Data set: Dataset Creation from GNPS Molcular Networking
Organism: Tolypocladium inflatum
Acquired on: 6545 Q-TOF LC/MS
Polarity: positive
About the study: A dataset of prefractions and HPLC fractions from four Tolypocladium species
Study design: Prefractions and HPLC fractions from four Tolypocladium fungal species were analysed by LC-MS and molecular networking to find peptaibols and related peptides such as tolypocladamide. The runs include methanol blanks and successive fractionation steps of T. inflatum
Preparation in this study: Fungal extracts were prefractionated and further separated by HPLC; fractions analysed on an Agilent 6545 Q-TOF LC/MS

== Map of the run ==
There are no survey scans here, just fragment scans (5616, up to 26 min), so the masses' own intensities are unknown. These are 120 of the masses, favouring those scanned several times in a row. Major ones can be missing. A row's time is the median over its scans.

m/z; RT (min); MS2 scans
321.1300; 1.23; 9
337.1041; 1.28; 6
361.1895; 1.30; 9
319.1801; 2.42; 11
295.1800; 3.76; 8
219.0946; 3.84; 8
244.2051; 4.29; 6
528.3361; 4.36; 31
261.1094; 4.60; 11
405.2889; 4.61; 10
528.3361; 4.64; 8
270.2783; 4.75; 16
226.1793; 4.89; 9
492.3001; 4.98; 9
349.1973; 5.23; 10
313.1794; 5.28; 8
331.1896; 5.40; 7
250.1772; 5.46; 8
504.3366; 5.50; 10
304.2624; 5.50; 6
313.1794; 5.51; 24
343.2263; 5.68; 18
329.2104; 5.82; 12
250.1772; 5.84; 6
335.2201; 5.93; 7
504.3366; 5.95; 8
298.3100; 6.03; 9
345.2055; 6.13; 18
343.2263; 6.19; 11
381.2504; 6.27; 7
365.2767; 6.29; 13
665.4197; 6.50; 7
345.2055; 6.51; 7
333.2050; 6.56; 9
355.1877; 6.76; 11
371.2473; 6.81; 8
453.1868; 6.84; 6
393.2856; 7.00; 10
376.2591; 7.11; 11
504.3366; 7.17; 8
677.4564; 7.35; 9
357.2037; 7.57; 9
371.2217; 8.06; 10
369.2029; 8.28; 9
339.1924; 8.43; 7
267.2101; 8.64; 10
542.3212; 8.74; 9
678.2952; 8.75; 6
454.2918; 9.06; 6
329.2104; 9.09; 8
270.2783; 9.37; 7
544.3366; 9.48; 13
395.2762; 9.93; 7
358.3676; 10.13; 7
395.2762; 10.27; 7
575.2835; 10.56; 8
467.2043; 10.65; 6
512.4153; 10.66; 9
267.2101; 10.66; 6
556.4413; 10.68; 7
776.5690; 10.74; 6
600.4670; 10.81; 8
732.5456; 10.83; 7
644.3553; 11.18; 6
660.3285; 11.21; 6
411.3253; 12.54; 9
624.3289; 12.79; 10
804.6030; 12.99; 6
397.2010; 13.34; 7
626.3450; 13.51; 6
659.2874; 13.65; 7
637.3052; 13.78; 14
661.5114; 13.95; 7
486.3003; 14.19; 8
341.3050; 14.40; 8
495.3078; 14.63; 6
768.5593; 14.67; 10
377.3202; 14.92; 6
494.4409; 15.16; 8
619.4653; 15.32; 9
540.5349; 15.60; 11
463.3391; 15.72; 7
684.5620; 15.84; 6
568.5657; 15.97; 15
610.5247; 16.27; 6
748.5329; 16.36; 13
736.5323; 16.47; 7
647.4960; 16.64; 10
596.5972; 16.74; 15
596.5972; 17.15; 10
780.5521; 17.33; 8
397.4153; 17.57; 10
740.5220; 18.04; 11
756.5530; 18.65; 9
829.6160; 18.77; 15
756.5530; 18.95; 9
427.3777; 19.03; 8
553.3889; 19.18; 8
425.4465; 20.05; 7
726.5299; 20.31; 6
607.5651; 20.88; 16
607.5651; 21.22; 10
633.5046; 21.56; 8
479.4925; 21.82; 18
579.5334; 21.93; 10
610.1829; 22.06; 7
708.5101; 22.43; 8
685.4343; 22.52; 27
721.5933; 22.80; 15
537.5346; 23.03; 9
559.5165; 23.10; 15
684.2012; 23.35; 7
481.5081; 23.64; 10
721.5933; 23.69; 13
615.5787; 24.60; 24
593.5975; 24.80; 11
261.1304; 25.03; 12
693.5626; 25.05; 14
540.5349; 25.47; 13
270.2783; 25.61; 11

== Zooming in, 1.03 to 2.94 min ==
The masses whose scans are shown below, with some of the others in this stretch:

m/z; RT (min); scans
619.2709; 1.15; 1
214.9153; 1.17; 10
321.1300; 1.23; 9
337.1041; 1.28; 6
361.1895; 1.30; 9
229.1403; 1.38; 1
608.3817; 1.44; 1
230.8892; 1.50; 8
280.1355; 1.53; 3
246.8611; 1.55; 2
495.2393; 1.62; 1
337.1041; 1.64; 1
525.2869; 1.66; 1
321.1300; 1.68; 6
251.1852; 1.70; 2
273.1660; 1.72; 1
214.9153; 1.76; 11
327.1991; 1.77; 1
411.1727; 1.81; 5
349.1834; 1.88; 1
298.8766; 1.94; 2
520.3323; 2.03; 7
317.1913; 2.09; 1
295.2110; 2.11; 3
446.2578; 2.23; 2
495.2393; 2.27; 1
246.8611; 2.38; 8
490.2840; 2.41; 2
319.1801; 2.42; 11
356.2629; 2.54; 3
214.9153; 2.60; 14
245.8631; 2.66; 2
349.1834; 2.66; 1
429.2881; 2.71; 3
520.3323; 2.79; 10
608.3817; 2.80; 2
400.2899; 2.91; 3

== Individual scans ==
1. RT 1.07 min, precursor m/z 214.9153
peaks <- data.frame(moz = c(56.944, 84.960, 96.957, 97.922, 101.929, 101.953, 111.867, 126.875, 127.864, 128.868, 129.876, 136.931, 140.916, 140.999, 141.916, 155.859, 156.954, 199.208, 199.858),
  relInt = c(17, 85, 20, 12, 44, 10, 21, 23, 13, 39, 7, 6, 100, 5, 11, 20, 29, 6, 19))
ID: Reads as inorganic or metal-containing ion.

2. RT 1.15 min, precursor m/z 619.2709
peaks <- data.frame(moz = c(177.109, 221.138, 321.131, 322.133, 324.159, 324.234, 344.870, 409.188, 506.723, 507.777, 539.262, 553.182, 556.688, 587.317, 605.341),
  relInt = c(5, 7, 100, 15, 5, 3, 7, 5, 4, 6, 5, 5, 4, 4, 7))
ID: Ion formula probably C30H44NaO12+.
Peaks: 539.262 C29H40NaO8+ loss of CH4O4 | 321.131 C15H22NaO6+ | 221.138 C10H21O5+

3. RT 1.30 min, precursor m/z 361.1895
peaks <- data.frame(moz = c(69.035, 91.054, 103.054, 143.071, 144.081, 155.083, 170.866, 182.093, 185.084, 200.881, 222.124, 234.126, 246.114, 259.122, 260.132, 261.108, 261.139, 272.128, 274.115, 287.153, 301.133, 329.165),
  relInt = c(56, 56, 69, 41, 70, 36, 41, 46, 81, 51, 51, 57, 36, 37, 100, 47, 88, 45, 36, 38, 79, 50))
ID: Ion formula probably C23H25N2O2+. This scan alone may not settle the call.

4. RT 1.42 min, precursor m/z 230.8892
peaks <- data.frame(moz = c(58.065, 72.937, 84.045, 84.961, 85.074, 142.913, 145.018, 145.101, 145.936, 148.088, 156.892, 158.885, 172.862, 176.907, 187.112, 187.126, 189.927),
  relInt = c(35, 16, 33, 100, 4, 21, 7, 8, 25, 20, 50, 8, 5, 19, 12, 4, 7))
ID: Reads as inorganic or metal-containing ion. This scan alone may not settle the call.

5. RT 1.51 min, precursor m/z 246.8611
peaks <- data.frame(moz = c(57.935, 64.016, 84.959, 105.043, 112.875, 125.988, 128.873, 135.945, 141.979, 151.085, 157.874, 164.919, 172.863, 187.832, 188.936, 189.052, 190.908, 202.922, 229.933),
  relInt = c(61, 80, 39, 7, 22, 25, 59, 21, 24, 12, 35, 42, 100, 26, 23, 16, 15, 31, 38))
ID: Reads as inorganic or metal-containing ion.

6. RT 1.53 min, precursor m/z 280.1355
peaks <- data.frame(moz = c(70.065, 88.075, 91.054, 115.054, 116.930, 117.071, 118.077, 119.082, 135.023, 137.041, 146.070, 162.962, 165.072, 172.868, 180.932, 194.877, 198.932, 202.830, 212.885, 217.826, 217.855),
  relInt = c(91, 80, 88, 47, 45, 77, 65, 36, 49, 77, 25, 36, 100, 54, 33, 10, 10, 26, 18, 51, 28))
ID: Likely 2-Methyl-4'-(methylthio)-2-morpholinopropiophenone, CSc1ccc(C(=O)C(C)(C)N2CCOCC2)cc1 (C15H21NO2S, [M+H]+). This scan alone may not settle the call.
Candidates for C15H21NO2S [M+H]+, with the chance of each: 2-Methyl-4'-(methylthio)-2-morpholinopropiophenone, CSc1ccc(C(=O)C(C)(C)N2CCOCC2)cc1 0.77 | not listed 0.23
Peaks: 165.072 C10H13S+ loss of C5H9NO2 | 137.041 C8H9S+ loss of C7H13NO2 | 118.077 C9H10+• | 115.054 C9H7+ loss of C6H15NO2S | 91.054 C7H7+ loss of C8H15NO2S | 88.075 C4H10NO+ from *N1CCOCC1 | 70.065 C4H8N+

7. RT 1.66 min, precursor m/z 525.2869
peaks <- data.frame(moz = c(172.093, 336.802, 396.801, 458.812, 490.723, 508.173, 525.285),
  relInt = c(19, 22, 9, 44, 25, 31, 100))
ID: Ion formula probably C22H46NaO12+. Another ion of the same compound would help confirm this. Much of the strong signal is not assigned to this ion.

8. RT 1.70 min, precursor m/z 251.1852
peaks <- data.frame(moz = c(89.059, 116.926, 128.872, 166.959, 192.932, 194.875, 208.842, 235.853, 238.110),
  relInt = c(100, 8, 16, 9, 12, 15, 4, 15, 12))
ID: Likely formula C12H26O5 ([M+H]+, ion C12H27O5+). This scan alone may not settle the call.
Peaks: 89.059 C4H9O2+ loss of C8H18O3

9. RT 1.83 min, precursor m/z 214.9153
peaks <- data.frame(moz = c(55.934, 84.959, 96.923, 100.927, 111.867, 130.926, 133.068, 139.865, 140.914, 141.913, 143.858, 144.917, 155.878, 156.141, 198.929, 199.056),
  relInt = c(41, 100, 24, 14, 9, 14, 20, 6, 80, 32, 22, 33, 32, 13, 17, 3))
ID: Reads as inorganic or metal-containing ion.

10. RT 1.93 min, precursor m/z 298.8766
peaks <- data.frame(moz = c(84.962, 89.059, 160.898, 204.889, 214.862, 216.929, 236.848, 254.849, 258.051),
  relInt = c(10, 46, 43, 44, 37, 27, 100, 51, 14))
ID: Reads as inorganic or metal-containing ion.

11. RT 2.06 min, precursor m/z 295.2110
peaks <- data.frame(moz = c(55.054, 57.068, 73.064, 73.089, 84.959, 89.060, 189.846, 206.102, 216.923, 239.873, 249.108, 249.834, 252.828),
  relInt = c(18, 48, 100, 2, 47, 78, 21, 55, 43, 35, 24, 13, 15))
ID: Tentatively 3,6,9,12,15,18-Hexaoxaicosane, CCOCCOCCOCCOCCOCCOCC (C14H30O6, [M+H]+). Much of the strong signal is not assigned to this ion.

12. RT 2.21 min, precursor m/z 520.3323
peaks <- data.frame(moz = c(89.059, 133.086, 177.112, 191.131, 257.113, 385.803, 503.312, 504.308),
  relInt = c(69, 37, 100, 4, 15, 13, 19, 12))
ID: [M+NH4]+ of C22H46O12: undecaethylene glycol, OCCOCCOCCOCCOCCOCCOCCOCCOCCOCCOCCO, or an isomer much like it. Class: Organooxygen compounds.
Candidates for C22H46O12 [M+NH4]+, with the chance of each: undecaethylene glycol, OCCOCCOCCOCCOCCOCCOCCOCCOCCOCCOCCO 0.49 | not listed 0.51
Peaks: 177.112 C8H17O4+ | 133.086 C6H13O3+ | 89.059 C4H9O2+

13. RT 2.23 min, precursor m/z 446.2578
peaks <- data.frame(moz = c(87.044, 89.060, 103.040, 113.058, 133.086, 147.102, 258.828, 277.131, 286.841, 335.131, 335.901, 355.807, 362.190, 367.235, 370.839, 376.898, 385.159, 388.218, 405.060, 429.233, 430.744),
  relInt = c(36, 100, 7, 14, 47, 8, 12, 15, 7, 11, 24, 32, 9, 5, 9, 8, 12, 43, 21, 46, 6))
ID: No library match. Candidate ion formulas, none certain: C18H40NO11+ 0.13. By mass alone: 147.102 C7H15O3+, 133.086 C6H13O3+, 89.060 C4H9O2+, 87.044 C4H7O2+. Often a marker: 133.086 (polyethylene glycol unit), 89.060 (polyethylene glycol unit); isomers are possible.

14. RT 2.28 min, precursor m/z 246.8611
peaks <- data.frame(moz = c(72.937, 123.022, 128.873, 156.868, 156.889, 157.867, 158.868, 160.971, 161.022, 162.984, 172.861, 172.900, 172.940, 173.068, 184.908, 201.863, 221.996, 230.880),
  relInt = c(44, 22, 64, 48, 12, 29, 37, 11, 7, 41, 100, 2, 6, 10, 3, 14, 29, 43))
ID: Reads as inorganic or metal-containing ion.

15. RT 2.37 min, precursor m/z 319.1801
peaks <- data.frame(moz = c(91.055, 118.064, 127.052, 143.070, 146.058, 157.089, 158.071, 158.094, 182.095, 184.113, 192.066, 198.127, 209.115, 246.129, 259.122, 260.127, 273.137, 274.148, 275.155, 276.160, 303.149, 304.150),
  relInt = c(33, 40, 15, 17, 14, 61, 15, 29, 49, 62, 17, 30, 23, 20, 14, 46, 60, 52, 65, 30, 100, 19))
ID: Ion formula probably C21H23N2O+. This scan alone may not settle the call.

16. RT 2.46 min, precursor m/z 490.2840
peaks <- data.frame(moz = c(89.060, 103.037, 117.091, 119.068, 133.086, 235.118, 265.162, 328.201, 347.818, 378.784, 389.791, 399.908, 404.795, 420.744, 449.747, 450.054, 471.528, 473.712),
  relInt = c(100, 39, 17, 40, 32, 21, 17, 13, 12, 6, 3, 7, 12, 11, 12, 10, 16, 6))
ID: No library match. Formula: undetermined. By mass alone: 117.091 C6H13O2+, 89.060 C4H9O2+. Often a marker: 89.060 (polyethylene glycol unit); isomers are possible.

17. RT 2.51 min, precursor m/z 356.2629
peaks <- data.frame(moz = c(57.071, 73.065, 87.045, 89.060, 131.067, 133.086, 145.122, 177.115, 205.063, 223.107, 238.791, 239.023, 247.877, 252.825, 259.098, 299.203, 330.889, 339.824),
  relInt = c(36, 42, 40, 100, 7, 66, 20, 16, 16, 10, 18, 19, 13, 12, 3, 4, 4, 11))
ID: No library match. Formula: undetermined. By mass alone: 145.122 C8H17O2+, 133.086 C6H13O3+, 89.060 C4H9O2+. Often a marker: 133.086 (polyethylene glycol unit), 89.060 (polyethylene glycol unit); isomers are possible.

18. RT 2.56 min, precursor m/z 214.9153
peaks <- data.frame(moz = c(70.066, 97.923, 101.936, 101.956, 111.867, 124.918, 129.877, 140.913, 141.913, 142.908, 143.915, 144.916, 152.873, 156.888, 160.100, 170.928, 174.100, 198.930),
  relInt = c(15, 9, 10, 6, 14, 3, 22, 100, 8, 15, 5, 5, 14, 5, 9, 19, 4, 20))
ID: Reads as inorganic or metal-containing ion.

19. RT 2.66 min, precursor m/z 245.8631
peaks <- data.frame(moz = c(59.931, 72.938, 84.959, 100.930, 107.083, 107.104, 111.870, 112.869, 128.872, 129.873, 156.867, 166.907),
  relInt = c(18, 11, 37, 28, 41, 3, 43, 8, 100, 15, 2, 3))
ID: Reads as inorganic or metal-containing ion.

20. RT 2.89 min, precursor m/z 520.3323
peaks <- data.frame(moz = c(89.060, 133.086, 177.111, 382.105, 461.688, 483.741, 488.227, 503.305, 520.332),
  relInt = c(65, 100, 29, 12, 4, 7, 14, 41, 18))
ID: C22H46O12, seen as [M+NH4]+; assigned to undecaethylene glycol, OCCOCCOCCOCCOCCOCCOCCOCCOCCOCCOCCO. Class: Organooxygen compounds.
Candidates for C22H46O12 [M+NH4]+, with the chance of each: undecaethylene glycol, OCCOCCOCCOCCOCCOCCOCCOCCOCCOCCOCCO 0.92 | not listed 0.08
Peaks: 520.332 precursor | 503.305 C22H47O12+ loss of NH3 | 177.111 C8H17O4+ from *CCOCCOCCOCCO | 133.086 C6H13O3+ from *CCOCCOCCO | 89.060 C4H9O2+ from *CCOCCO

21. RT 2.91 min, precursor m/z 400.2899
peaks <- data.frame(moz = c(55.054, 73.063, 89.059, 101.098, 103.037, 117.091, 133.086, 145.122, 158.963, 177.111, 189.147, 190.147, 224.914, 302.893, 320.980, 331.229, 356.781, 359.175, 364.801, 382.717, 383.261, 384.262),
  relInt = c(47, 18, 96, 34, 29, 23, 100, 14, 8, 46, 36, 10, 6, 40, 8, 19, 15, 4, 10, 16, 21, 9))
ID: Ion formula probably C18H42NO8+. This scan alone may not settle the call.
Candidates for C18H38O8 [M+NH4]+, with the chance of each: CCCCOCCOCCOCCOCCOCCOCCOCCO 0.24 | not listed 0.76
Peaks: 189.147 C10H21O3+ | 145.122 C8H17O2+ | 133.086 C6H13O3+ | 117.091 C6H13O2+ | 89.059 C4H9O2+ | 55.054 C4H7+

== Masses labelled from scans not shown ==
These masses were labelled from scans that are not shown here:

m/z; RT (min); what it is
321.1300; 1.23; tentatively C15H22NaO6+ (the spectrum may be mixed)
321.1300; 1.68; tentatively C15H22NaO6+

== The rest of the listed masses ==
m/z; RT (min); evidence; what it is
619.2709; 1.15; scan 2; tentatively C30H44NaO12+
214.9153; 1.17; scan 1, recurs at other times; probably an inorganic or metal-containing ion (perhaps background, or a peak's tail)
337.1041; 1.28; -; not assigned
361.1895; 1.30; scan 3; tentatively C23H25N2O2+
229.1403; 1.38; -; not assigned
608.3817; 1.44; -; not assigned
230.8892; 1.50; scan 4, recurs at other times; probably an inorganic or metal-containing ion (perhaps background, or a peak's tail)
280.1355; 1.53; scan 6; likely 2-Methyl-4'-(methylthio)-2-morpholinopropiophenone, C15H21NO2S [M+H]+, usually a lab contaminant
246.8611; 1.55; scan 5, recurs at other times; probably an inorganic or metal-containing ion (perhaps background, or a peak's tail)
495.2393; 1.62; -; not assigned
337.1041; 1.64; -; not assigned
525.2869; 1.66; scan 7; tentatively C22H46NaO12+ (the spectrum may be mixed)
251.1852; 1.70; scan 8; probably C12H26O5 [M+H]+
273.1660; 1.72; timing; probably [M+Na]+ of the molecule that gives 251.1852 (C12H26O5)
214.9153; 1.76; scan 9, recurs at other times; probably an inorganic or metal-containing ion (perhaps background, or a peak's tail)
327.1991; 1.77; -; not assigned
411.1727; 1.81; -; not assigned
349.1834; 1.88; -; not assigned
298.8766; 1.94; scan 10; probably an inorganic or metal-containing ion
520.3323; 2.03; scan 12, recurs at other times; undecaethylene glycol or an isomer, C22H46O12 [M+NH4]+, usually a lab contaminant (perhaps background, or a peak's tail)
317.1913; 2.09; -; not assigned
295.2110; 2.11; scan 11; tentatively 3,6,9,12,15,18-Hexaoxaicosane, C14H30O6 [M+H]+ (the spectrum may be mixed), usually a lab contaminant
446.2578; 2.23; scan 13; not assigned
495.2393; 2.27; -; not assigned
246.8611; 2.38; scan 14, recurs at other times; probably an inorganic or metal-containing ion (perhaps background, or a peak's tail)
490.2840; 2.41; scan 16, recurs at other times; not assigned (perhaps background, or a peak's tail)
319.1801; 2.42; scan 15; tentatively C21H23N2O+
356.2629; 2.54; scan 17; not assigned
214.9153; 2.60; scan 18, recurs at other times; probably an inorganic or metal-containing ion (perhaps background, or a peak's tail)
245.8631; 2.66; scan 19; probably an inorganic or metal-containing ion
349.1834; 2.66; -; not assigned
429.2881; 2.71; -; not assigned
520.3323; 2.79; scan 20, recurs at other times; undecaethylene glycol, C22H46O12 [M+NH4]+, usually a lab contaminant (perhaps background, or a peak's tail)
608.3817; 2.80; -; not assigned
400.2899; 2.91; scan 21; tentatively C18H42NO8+

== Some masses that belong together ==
- At 1.70 min, 2 masses probably come from one molecule, C12H26O5: 251.1852 [M+H]+ and 273.1660 [M+Na]+.